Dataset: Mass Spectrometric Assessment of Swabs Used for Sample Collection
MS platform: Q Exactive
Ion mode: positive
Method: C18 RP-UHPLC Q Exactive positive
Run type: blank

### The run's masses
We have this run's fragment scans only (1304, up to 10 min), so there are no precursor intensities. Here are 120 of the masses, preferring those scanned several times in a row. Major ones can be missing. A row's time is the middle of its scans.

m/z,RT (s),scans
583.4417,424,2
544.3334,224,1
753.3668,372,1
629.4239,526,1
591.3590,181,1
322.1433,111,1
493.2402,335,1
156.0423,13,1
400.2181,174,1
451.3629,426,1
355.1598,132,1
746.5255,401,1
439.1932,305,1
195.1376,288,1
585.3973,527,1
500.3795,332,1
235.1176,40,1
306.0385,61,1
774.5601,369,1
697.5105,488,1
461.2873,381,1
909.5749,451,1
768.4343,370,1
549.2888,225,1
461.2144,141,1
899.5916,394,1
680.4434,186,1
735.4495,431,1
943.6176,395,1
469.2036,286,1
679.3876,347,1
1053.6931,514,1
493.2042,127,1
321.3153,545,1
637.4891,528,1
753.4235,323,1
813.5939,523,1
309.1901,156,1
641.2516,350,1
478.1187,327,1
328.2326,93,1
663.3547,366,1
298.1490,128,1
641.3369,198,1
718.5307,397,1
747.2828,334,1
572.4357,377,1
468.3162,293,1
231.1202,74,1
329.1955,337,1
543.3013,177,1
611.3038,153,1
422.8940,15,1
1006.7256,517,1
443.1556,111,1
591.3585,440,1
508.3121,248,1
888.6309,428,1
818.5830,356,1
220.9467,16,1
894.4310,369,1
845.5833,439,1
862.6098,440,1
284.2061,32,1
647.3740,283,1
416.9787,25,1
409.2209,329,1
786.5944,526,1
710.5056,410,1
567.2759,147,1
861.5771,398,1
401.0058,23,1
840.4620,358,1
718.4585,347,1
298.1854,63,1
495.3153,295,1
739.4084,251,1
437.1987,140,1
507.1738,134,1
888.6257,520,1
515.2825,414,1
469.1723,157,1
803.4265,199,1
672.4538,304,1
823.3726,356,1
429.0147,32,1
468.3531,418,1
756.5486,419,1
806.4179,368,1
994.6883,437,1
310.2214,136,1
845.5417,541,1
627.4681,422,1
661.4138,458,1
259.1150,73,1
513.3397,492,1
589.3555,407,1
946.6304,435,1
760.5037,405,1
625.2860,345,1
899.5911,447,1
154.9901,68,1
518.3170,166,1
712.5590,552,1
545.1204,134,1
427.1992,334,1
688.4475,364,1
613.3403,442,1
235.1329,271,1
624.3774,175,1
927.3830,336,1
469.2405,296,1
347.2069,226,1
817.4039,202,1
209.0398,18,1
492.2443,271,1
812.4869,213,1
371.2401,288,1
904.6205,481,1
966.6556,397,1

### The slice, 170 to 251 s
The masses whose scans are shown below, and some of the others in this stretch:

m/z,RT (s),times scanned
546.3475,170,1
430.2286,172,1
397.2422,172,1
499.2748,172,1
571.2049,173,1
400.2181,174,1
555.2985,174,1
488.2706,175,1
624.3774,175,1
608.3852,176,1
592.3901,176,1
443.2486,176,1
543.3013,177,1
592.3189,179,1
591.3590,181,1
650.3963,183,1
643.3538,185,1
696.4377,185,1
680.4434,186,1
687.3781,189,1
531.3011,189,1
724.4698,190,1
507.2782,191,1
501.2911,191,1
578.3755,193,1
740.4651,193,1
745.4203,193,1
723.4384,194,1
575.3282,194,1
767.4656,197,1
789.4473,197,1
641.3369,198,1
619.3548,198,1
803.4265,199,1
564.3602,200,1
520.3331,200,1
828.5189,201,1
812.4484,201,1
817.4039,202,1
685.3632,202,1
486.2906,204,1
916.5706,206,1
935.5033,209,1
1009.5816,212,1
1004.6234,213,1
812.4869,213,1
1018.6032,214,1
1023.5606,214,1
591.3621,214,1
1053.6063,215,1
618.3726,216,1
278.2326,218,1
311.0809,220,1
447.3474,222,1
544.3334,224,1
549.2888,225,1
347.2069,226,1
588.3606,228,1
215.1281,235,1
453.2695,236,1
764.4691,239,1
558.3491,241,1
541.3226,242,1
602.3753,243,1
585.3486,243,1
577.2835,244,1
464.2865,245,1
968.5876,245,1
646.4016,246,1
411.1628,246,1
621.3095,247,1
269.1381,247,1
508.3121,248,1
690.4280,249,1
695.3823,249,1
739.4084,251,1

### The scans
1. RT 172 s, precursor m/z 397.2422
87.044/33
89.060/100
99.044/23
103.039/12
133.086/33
Tentative composition C18H37O9+.
Chance of each structure: Nonaethylene glycol, OCCOCCOCCOCCOCCOCCOCCOCCOCCO as [M+H-H2O]+, p=0.29; C=COCCOCCOCCOCCOCCOCCOCCOCCO as [M+H]+, p=0.23; 1,4,7,10,13,16,19,22,25-nonaoxacycloheptacosane, C1COCCOCCOCCOCCOCCOCCOCCOCCO1 as [M+H]+, p=0.11; CCOCCOCCOCCOCCOCCOCCOCCC(=O)OC as [M+H]+, p=0.06; not listed, p=0.31
Peak formulas, by exact mass: 103.039 C4H7O3+; 99.044 C5H7O2+; 89.060 C4H9O2+; 87.044 C4H7O2+

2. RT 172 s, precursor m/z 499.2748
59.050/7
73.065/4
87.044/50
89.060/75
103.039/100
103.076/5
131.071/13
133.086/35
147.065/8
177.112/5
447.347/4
C22H43O12+; most likely C22H42O12 as [M+H]+. No structure assigned.
Chance of each structure for C22H42O12 [M+H]+: O=C1COCCOCCOCCOCCOCCOCCOCCOCCOCCOCCO1 (in silico), p=0.15; CC(C)(C)OC(=O)COCCOCCOCCOCCOCCOCCOCCOCC(=O)O, p=0.07; not listed, p=0.78
Peak formulas, by exact mass: 147.065 C6H11O4+; 131.071 C6H11O3+; 103.076 C5H11O2+; 103.039 C4H7O3+; 89.060 C4H9O2+; 87.044 C4H7O2+; 73.065 C4H9O+; 59.050 C3H7O+

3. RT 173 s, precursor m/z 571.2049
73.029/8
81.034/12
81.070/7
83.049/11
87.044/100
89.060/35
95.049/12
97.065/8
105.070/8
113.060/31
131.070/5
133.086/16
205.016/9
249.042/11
Low-mass fragments fit 131.070 C6H11O3+, 113.060 C6H9O2+, 105.070 C8H9+, 97.065 C6H9O+, 95.049 C6H7O+, 89.060 C4H9O2+, 87.044 C4H7O2+, 83.049 C5H7O+, 81.070 C6H9+, 81.034 C5H5O+, 73.029 C3H5O2+. Ranked ion formulas (unconfirmed): C30H32N2NaO8+ 0.14. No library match.

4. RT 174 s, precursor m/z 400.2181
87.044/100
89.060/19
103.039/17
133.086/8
C16H34NO10+; most likely C16H30O10 as [M+NH4]+. No structure assigned. Class: Carboxylic acids and derivatives.
Chance of each structure for C16H30O10 [M+NH4]+: CC(=O)OCCOCCOCCOCCOCCOCCOCC(=O)O, p=0.21; not listed, p=0.79
Peak formulas, by exact mass: 103.039 C4H7O3+; 89.060 C4H9O2+; 87.044 C4H7O2+

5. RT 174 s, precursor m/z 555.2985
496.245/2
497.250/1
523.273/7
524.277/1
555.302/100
C23H48NaO13+; most likely C23H48O13 as [M+Na]+. No structure assigned. Another ion of the same compound would help confirm this.
Peak formulas, by exact mass: 555.302 C23H48NaO13+ precursor; 523.273 C22H44NaO12+

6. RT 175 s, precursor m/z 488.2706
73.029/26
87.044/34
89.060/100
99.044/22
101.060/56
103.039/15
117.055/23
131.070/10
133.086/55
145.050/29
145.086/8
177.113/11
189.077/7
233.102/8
C20H42NO12+; most likely C20H38O12 as [M+NH4]+. No structure assigned.
Chance of each structure for C20H38O12 [M+NH4]+: O=C(O)CCC(=O)OCCOCCOCCOCCOCCOCCOCCOCCO (in silico), p=0.19; not listed, p=0.81
Peak formulas, by exact mass: 233.102 C10H17O6+; 189.077 C8H13O5+; 145.086 C7H13O3+; 145.050 C6H9O4+; 131.070 C6H11O3+; 117.055 C5H9O3+; 103.039 C4H7O3+; 101.060 C5H9O2+; 99.044 C5H7O2+; 89.060 C4H9O2+; 87.044 C4H7O2+; 73.029 C3H5O2+

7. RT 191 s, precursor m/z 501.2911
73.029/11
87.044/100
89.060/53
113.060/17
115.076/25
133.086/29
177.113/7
Composition C22H45O12+; not identified further.
Peak formulas, by exact mass: 115.076 C6H11O2+; 113.060 C6H9O2+; 89.060 C4H9O2+; 87.044 C4H7O2+; 73.029 C3H5O2+

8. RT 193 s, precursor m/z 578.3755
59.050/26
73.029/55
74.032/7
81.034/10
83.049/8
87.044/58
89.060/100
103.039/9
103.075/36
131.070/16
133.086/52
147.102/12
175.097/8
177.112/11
C25H56NO13+; most likely C25H52O13 as [M+NH4]+. No structure assigned. Class: Organooxygen compounds.
Chance of each structure for C25H52O13 [M+NH4]+: COCCOCCOCCOCCOCCOCCOCCOCCOCCOCCOCCOCCO, p=0.49; CC(O)COCCOCCOCCOCCOCCOCCOCCOCCOCCOCCOCCO, p=0.03; not listed, p=0.48
Peak formulas, by exact mass: 175.097 C8H15O4+; 147.102 C7H15O3+; 131.070 C6H11O3+; 103.075 C5H11O2+; 103.039 C4H7O3+; 89.060 C4H9O2+; 87.044 C4H7O2+; 83.049 C5H7O+; 81.034 C5H5O+; 73.029 C3H5O2+; 59.050 C3H7O+

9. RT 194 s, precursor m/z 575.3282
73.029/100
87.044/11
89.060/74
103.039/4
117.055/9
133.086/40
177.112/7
Composition C25H51O14+; not identified further.
Peak formulas, by exact mass: 117.055 C5H9O3+; 103.039 C4H7O3+; 89.060 C4H9O2+; 87.044 C4H7O2+; 73.029 C3H5O2+

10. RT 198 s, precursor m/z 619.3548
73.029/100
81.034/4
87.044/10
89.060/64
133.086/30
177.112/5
Composition C27H55O15+; not identified further. Class: Carboxylic acids and derivatives.
Peak formulas, by exact mass: 89.060 C4H9O2+; 87.044 C4H7O2+; 81.034 C5H5O+; 73.029 C3H5O2+

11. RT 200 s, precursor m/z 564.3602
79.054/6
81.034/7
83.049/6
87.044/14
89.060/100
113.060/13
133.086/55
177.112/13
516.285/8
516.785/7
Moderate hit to dodecaethylene glycol, OCCOCCOCCOCCOCCOCCOCCOCCOCCOCCOCCOCCO; C24H50O13 as [M+NH4]+. The formula is firmer than the structure.
Peak formulas, by exact mass: 89.060 C4H9O2+; 87.044 C4H7O2+

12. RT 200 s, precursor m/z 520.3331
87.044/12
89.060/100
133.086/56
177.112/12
[M+NH4]+, C22H46O12, C(COCCOCCO)OCCOCCOCCOCCOCCOCCOCCOCCO, undecaethylene glycol [level 2]. Class: Organic oxygen compounds / Organooxygen compounds.
Peak formulas, by exact mass: 89.060 C4H9O2+ from *CCOCCO; 87.044 C4H7O2+

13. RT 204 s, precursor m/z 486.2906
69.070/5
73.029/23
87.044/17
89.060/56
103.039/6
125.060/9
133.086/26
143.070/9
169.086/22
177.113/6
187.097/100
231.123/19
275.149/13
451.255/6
C21H44NO11+; most likely C21H40O11 as [M+NH4]+. No structure assigned.
Chance of each structure for C21H40O11 [M+NH4]+: O=C(O)CCCCCC(=O)OCCOCCOCCOCCOCCOCCOCCO (in silico), p=0.16; not listed, p=0.84
Peak formulas, by exact mass: 451.255 C21H39O10+; 231.123 C11H19O5+; 187.097 C9H15O4+; 169.086 C9H13O3+; 143.070 C7H11O3+; 125.060 C7H9O2+; 103.039 C4H7O3+; 89.060 C4H9O2+; 87.044 C4H7O2+; 73.029 C3H5O2+; 69.070 C5H9+

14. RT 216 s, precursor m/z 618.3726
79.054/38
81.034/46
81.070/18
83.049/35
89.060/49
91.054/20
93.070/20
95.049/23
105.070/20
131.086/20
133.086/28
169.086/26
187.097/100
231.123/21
Low-mass fragments fit 169.086 C9H13O3+, 131.086 C10H11+, 105.070 C8H9+, 95.049 C6H7O+, 93.070 C7H9+, 91.054 C7H7+, 89.060 C4H9O2+, 83.049 C5H7O+, 81.070 C6H9+, 81.034 C5H5O+, 79.054 C6H7+. Ranked ion formulas (unconfirmed): C31H53N3NaO8+ 0.12. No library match.

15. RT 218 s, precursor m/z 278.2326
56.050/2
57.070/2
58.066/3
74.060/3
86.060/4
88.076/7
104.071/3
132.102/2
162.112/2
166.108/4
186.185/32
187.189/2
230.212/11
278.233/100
Composition C14H32NO4+; not identified further. Class: Organonitrogen compounds.
Peak formulas, by exact mass: 278.233 C14H32NO4+ precursor; 230.212 C13H28NO2+; 186.185 C11H24NO+; 166.108 C6H16NO4+; 162.112 C7H16NO3+; 132.102 C6H14NO2+; 104.071 C4H10NO2+; 88.076 C4H10NO+; 86.060 C4H8NO+; 74.060 C3H8NO+; 58.066 C3H8N+; 57.070 C4H9+; 56.050 C3H6N+

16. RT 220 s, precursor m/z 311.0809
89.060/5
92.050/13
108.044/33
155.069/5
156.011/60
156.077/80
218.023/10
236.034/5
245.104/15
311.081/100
Level 2: Sulfadimethoxine | C12H14N4O4S | [M+H]+ | COc1cc(NS(=O)(=O)c2ccc(N)cc2)nc(OC)n1 A positional isomer or stereoisomer could give the same spectrum.
Peak formulas, by exact mass: 311.081 C12H15N4O4S+ precursor; 245.104 C12H13N4O2+; 218.023 C6H8N3O4S+ from *S(=O)(=O)Nc1cc(OC)nc(OC)n1; 156.077 C6H10N3O2+ from *Nc1cc(OC)nc(OC)n1; 156.011 C6H6NO2S+ from *S(=O)(=O)c1ccc(N)cc1; 108.044 C6H6NO+; 92.050 C6H6N+ from *c1ccc(N)cc1

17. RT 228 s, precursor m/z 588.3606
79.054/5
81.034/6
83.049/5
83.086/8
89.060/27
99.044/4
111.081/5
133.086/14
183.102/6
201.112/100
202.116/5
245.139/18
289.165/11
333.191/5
C26H54NO13+; most likely C26H50O13 as [M+NH4]+. No structure assigned. Class: Fatty Acyls.
Chance of each structure for C26H50O13 [M+NH4]+: O=C(CCCCCCC(=O)OCCOCCOCCOCCOCCO)OCCOCCOCCOCCO (in silico), p=0.19; not listed, p=0.81
Peak formulas, by exact mass: 289.165 C14H25O6+; 245.139 C12H21O5+; 201.112 C10H17O4+; 183.102 C10H15O3+; 111.081 C7H11O+; 99.044 C5H7O2+; 89.060 C4H9O2+; 83.086 C6H11+; 83.049 C5H7O+; 81.034 C5H5O+; 79.054 C6H7+

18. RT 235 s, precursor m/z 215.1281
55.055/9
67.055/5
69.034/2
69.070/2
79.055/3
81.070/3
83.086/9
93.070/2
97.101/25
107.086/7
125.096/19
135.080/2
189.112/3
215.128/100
Composition C11H19O4+; not identified further.
Peak formulas, by exact mass: 215.128 C11H19O4+ precursor; 189.112 C9H17O4+; 135.080 C9H11O+; 125.096 C8H13O+; 107.086 C8H11+; 97.101 C7H13+; 93.070 C7H9+; 83.086 C6H11+; 81.070 C6H9+; 79.055 C6H7+; 69.070 C5H9+; 69.034 C4H5O+; 67.055 C5H7+; 55.055 C4H7+

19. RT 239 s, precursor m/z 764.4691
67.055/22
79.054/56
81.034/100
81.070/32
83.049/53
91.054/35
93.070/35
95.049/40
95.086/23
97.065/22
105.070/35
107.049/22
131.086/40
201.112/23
Low-mass fragments fit 131.086 C10H11+, 107.049 C7H7O+, 105.070 C8H9+, 97.065 C6H9O+, 95.086 C7H11+, 95.049 C6H7O+, 93.070 C7H9+, 91.054 C7H7+, 83.049 C5H7O+, 81.070 C6H9+, 81.034 C5H5O+, 79.054 C6H7+, 67.055 C5H7+. Formula: undetermined. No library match.

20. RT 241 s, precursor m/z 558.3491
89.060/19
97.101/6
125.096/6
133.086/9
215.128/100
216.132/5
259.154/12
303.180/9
C25H52NO12+; most likely C25H48O12 as [M+NH4]+. No structure assigned.
Chance of each structure for C25H48O12 [M+NH4]+: O=C(O)CCCCCCCC(=O)OCCOCCOCCOCCOCCOCCOCCOCCO (in silico), p=0.13; O=C(CCCCCCCC(=O)OCCOCCOCCOCCO)OCCOCCOCCOCCO (in silico), p=0.09; not listed, p=0.78
Peak formulas, by exact mass: 303.180 C15H27O6+; 259.154 C13H23O5+; 215.128 C11H19O4+; 125.096 C8H13O+; 97.101 C7H13+; 89.060 C4H9O2+

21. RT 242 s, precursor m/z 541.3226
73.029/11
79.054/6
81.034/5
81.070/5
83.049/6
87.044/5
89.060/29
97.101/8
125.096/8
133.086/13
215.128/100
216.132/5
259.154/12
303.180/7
Comes out with scan 20, and the two masses fit one molecule, C25H48O12, as [M+NH4]+ there and [M+H]+ here. That would make the ion C25H49O12+.
Chance of each structure for C25H48O12 [M+H]+: O=C(CCCCCCCC(=O)OCCOCCOCCOCCO)OCCOCCOCCOCCO (in silico), p=0.09; O=C(O)CCCCCCCC(=O)OCCOCCOCCOCCOCCOCCOCCOCCO (in silico), p=0.07; not listed, p=0.84
Peak formulas, by exact mass: 303.180 C15H27O6+; 259.154 C13H23O5+; 215.128 C11H19O4+; 125.096 C8H13O+; 97.101 C7H13+; 89.060 C4H9O2+; 87.044 C4H7O2+; 83.049 C5H7O+; 81.070 C6H9+; 81.034 C5H5O+; 79.054 C6H7+; 73.029 C3H5O2+

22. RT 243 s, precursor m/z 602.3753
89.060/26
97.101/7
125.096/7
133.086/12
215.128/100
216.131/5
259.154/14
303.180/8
C27H56NO13+; most likely C27H52O13 as [M+NH4]+. No structure assigned.
Chance of each structure for C27H52O13 [M+NH4]+: O=C(O)CCCCCCCC(=O)OCCOCCOCCOCCOCCOCCOCCOCCOCCO (in silico), p=0.15; O=C(CCCCCCCC(=O)OCCOCCOCCOCCOCCO)OCCOCCOCCOCCO (in silico), p=0.07; not listed, p=0.78
Peak formulas, by exact mass: 303.180 C15H27O6+; 259.154 C13H23O5+; 215.128 C11H19O4+; 125.096 C8H13O+; 97.101 C7H13+; 89.060 C4H9O2+

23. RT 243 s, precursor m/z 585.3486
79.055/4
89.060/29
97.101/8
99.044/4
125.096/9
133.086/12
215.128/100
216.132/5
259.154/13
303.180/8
Comes out with scan 22, and the two masses fit one molecule, C27H52O13, as [M+NH4]+ there and [M+H]+ here. The ion is then C27H53O13+.
Peak formulas, by exact mass: 303.180 C15H27O6+; 259.154 C13H23O5+; 215.128 C11H19O4+; 125.096 C8H13O+; 99.044 C5H7O2+; 97.101 C7H13+; 89.060 C4H9O2+; 79.055 C6H7+

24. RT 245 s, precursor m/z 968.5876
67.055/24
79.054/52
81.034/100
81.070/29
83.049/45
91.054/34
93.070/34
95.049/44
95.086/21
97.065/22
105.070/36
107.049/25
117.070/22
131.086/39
Low-mass fragments fit 131.086 C10H11+, 117.070 C9H9+, 107.049 C7H7O+, 105.070 C8H9+, 97.065 C6H9O+, 95.086 C7H11+, 95.049 C6H7O+, 93.070 C7H9+, 91.054 C7H7+, 83.049 C5H7O+, 81.070 C6H9+, 81.034 C5H5O+, 79.054 C6H7+, 67.055 C5H7+. Formula: undetermined. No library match.

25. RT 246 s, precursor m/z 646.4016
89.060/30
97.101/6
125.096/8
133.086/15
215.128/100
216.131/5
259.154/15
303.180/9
C29H60NO14+; most likely C29H56O14 as [M+NH4]+. No structure assigned.
Chance of each structure for C29H56O14 [M+NH4]+: O=C(O)CCCCCCCC(=O)OCCOCCOCCOCCOCCOCCOCCOCCOCCOCCO (in silico), p=0.16; not listed, p=0.84
Peak formulas, by exact mass: 303.180 C15H27O6+; 259.154 C13H23O5+; 215.128 C11H19O4+; 125.096 C8H13O+; 97.101 C7H13+; 89.060 C4H9O2+

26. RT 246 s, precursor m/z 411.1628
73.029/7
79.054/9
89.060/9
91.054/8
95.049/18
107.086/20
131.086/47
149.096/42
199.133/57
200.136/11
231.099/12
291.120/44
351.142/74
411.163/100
C18H28NaO9+; most likely C18H28O9 as [M+Na]+. No structure assigned.
Chance of each structure for C18H28O9 [M+Na]+: CC(=O)OCC(OC(C)=O)C1(C)CCC(C(C)(COC(C)=O)OC(C)=O)O1, p=0.09; CC(=O)OCC(C)C(OC(C)=O)C1OC(OC(C)=O)CC(OC(C)=O)C1C, p=0.03; not listed, p=0.88
Peak formulas, by exact mass: 411.163 C18H28NaO9+ precursor; 351.142 C16H24NaO7+; 291.120 C14H20NaO5+; 231.099 C12H16NaO3+; 199.133 C11H19O3+; 149.096 C10H13O+; 131.086 C10H11+; 107.086 C8H11+; 95.049 C6H7O+; 91.054 C7H7+; 89.060 C4H9O2+; 79.054 C6H7+; 73.029 C3H5O2+

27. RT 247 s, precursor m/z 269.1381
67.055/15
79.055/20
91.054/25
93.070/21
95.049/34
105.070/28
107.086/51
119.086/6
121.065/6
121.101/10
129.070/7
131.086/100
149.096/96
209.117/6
Composition C14H21O5+; not identified further.
Peak formulas, by exact mass: 209.117 C12H17O3+; 149.096 C10H13O+; 131.086 C10H11+; 129.070 C10H9+; 121.101 C9H13+; 121.065 C8H9O+; 119.086 C9H11+; 107.086 C8H11+; 105.070 C8H9+; 95.049 C6H7O+; 93.070 C7H9+; 91.054 C7H7+; 79.055 C6H7+; 67.055 C5H7+

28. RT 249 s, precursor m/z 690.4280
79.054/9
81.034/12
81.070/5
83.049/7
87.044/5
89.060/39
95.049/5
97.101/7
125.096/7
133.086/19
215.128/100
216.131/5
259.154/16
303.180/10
C31H64NO15+; most likely C31H60O15 as [M+NH4]+. No structure assigned.
Chance of each structure for C31H60O15 [M+NH4]+: O=C(O)CCCCCCCC(=O)OCCOCCOCCOCCOCCOCCOCCOCCOCCOCCOCCO (in silico), p=0.20; not listed, p=0.80
Peak formulas, by exact mass: 303.180 C15H27O6+; 259.154 C13H23O5+; 215.128 C11H19O4+; 125.096 C8H13O+; 97.101 C7H13+; 95.049 C6H7O+; 89.060 C4H9O2+; 87.044 C4H7O2+; 83.049 C5H7O+; 81.070 C6H9+; 81.034 C5H5O+; 79.054 C6H7+

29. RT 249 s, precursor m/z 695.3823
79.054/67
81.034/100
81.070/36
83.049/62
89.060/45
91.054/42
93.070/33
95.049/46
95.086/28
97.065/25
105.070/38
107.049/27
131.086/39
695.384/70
Appears at about the same time as scan 28, and together they fit one molecule, C31H60O15, as [M+NH4]+ there and [M+Na]+ here. So this ion is probably C31H60NaO15+.
Peak formulas, by exact mass: 695.384 C31H60NaO15+ precursor; 131.086 C10H11+; 107.049 C7H7O+; 105.070 C8H9+; 97.065 C6H9O+; 95.086 C7H11+; 95.049 C6H7O+; 93.070 C7H9+; 91.054 C7H7+; 89.060 C4H9O2+; 83.049 C5H7O+; 81.070 C6H9+; 81.034 C5H5O+; 79.054 C6H7+

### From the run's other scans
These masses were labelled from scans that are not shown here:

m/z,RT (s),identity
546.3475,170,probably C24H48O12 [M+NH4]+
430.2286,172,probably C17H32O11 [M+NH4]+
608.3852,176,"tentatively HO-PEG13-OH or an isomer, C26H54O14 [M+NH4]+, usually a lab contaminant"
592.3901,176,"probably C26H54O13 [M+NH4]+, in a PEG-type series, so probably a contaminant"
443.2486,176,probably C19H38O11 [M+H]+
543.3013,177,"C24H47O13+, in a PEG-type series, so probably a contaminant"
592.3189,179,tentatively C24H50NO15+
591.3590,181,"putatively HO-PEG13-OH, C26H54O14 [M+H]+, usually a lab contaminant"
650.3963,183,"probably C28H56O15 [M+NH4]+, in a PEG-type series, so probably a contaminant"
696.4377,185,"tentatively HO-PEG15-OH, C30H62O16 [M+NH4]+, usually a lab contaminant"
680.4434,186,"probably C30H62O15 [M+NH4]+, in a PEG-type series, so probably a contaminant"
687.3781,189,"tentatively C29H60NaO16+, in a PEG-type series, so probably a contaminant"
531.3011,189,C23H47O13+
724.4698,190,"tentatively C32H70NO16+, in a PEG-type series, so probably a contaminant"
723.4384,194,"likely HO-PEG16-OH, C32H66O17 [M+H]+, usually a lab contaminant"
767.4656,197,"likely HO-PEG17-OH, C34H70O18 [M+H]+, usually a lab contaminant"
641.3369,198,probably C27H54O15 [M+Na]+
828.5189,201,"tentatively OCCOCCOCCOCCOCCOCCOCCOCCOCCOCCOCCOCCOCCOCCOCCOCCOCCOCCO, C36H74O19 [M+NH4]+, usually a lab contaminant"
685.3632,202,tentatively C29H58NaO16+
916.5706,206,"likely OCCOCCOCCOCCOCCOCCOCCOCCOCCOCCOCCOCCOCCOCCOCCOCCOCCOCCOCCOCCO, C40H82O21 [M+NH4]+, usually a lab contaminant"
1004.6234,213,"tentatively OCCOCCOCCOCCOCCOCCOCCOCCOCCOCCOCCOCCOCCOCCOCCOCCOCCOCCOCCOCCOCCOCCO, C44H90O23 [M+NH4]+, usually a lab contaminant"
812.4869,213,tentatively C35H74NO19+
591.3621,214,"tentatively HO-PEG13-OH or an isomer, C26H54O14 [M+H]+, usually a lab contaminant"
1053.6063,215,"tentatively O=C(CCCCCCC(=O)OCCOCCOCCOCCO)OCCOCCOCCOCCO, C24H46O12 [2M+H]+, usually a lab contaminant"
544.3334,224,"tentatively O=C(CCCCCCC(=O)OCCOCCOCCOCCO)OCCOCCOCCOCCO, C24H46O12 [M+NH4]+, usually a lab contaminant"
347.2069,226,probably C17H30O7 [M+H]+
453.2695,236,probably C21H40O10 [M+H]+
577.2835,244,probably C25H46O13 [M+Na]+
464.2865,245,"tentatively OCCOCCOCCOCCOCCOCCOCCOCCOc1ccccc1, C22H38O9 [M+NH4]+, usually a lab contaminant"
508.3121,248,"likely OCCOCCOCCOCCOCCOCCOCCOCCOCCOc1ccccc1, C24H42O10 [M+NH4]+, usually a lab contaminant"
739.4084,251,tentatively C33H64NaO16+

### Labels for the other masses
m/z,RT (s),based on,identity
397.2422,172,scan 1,tentatively C18H37O9+
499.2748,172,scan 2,"probably C22H42O12 [M+H]+, in a PEG-type series, so probably a contaminant"
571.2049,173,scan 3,not assigned
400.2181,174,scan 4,probably C16H30O10 [M+NH4]+
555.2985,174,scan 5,"probably C23H48O13 [M+Na]+, in a PEG-type series, so probably a contaminant"
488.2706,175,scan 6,probably C20H38O12 [M+NH4]+
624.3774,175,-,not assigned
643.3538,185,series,"probably an ethoxylated polymer, one of a series with steps of C2H4O"
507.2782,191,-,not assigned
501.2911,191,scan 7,C22H45O12+
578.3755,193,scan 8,probably C25H52O13 [M+NH4]+
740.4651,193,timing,"probably [M+NH4]+ of the molecule that gives 723.4384 (likely HO-PEG16-OH), usually a lab contaminant"
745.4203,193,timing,"probably [M+Na]+ of the molecule that gives 723.4384 (likely HO-PEG16-OH), usually a lab contaminant"
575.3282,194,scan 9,C25H51O14+
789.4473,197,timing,"probably [M+Na]+ of the molecule that gives 767.4656 (likely HO-PEG17-OH), usually a lab contaminant"
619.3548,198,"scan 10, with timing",probably [M+H]+ of the molecule that gives 641.3369 (C27H54O15)
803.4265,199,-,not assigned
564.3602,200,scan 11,"tentatively dodecaethylene glycol or an isomer, C24H50O13 [M+NH4]+, usually a lab contaminant"
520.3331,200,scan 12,"putatively undecaethylene glycol, C22H46O12 [M+NH4]+, usually a lab contaminant"
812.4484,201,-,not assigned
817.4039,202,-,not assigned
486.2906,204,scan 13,probably C21H40O11 [M+NH4]+
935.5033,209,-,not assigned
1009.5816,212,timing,"probably [M+Na]+ of the molecule that gives 1004.6234 (C44H90O23), usually a lab contaminant"
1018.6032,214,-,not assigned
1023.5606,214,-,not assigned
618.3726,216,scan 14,not assigned
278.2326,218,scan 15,C14H32NO4+
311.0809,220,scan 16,"putatively Sulfadimethoxine, C12H14N4O4S [M+H]+, often an added standard"
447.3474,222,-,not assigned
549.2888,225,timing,"probably [M+Na]+ of the molecule that gives 544.3334 (tentatively O=C(CCCCCCC(=O)OCCOCCOCCOCCO)OCCOCCOCCOCCO), usually a lab contaminant"
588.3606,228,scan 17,probably C26H50O13 [M+NH4]+
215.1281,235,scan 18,C11H19O4+
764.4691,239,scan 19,not assigned
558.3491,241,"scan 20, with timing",probably [M+NH4]+ of the molecule that gives 541.3226 (C25H48O12)
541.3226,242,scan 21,probably C25H48O12 [M+H]+
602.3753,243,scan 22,"probably C27H52O13 [M+NH4]+, in a PEG-type series, so probably a contaminant"
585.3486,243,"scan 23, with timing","probably [M+H]+ of the molecule that gives 602.3753 (C27H52O13), in a PEG-type series, so probably a contaminant"
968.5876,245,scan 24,not assigned
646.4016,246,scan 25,"probably C29H56O14 [M+NH4]+, in a PEG-type series, so probably a contaminant"
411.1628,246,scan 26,probably C18H28O9 [M+Na]+
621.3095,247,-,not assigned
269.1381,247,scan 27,C14H21O5+
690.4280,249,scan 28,"probably C31H60O15 [M+NH4]+, in a PEG-type series, so probably a contaminant"
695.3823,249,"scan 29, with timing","probably [M+Na]+ of the molecule that gives 690.4280 (C31H60O15), in a PEG-type series, so probably a contaminant"

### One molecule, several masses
- At 194 s, 3 masses probably come from one molecule, likely HO-PEG16-OH (C32H66O17), usually a lab contaminant: 723.4384 [M+H]+, 745.4203 [M+Na]+ and 740.4651 [M+NH4]+.
- At 197 s, 2 masses probably come from one molecule, likely HO-PEG17-OH (C34H70O18), usually a lab contaminant: 767.4656 [M+H]+ and 789.4473 [M+Na]+.
- At 198 s, 2 masses probably come from one molecule, C27H54O15: 641.3369 [M+Na]+ and 619.3548 [M+H]+.
- At 213 s, 2 masses probably come from one molecule, tentatively OCCOCCOCCOCCOCCOCCOCCOCCOCCOCCOCCOCCOCCOCCOCCOCCOCCOCCOCCOCCOCCOCCO (C44H90O23), usually a lab contaminant: 1004.6234 [M+NH4]+ and 1009.5816 [M+Na]+.
- At 224 s, 2 masses probably come from one molecule, tentatively O=C(CCCCCCC(=O)OCCOCCOCCOCCO)OCCOCCOCCOCCO (C24H46O12), usually a lab contaminant: 544.3334 [M+NH4]+ and 549.2888 [M+Na]+.
- At 242 s, 2 masses probably come from one molecule, C25H48O12: 541.3226 [M+H]+ and 558.3491 [M+NH4]+.
- At 243 s, 2 masses probably come from one molecule, C27H52O13, in a PEG-type series, so probably a contaminant: 602.3753 [M+NH4]+ and 585.3486 [M+H]+.
- At 249 s, 2 masses probably come from one molecule, C31H60O15, in a PEG-type series, so probably a contaminant: 690.4280 [M+NH4]+ and 695.3823 [M+Na]+.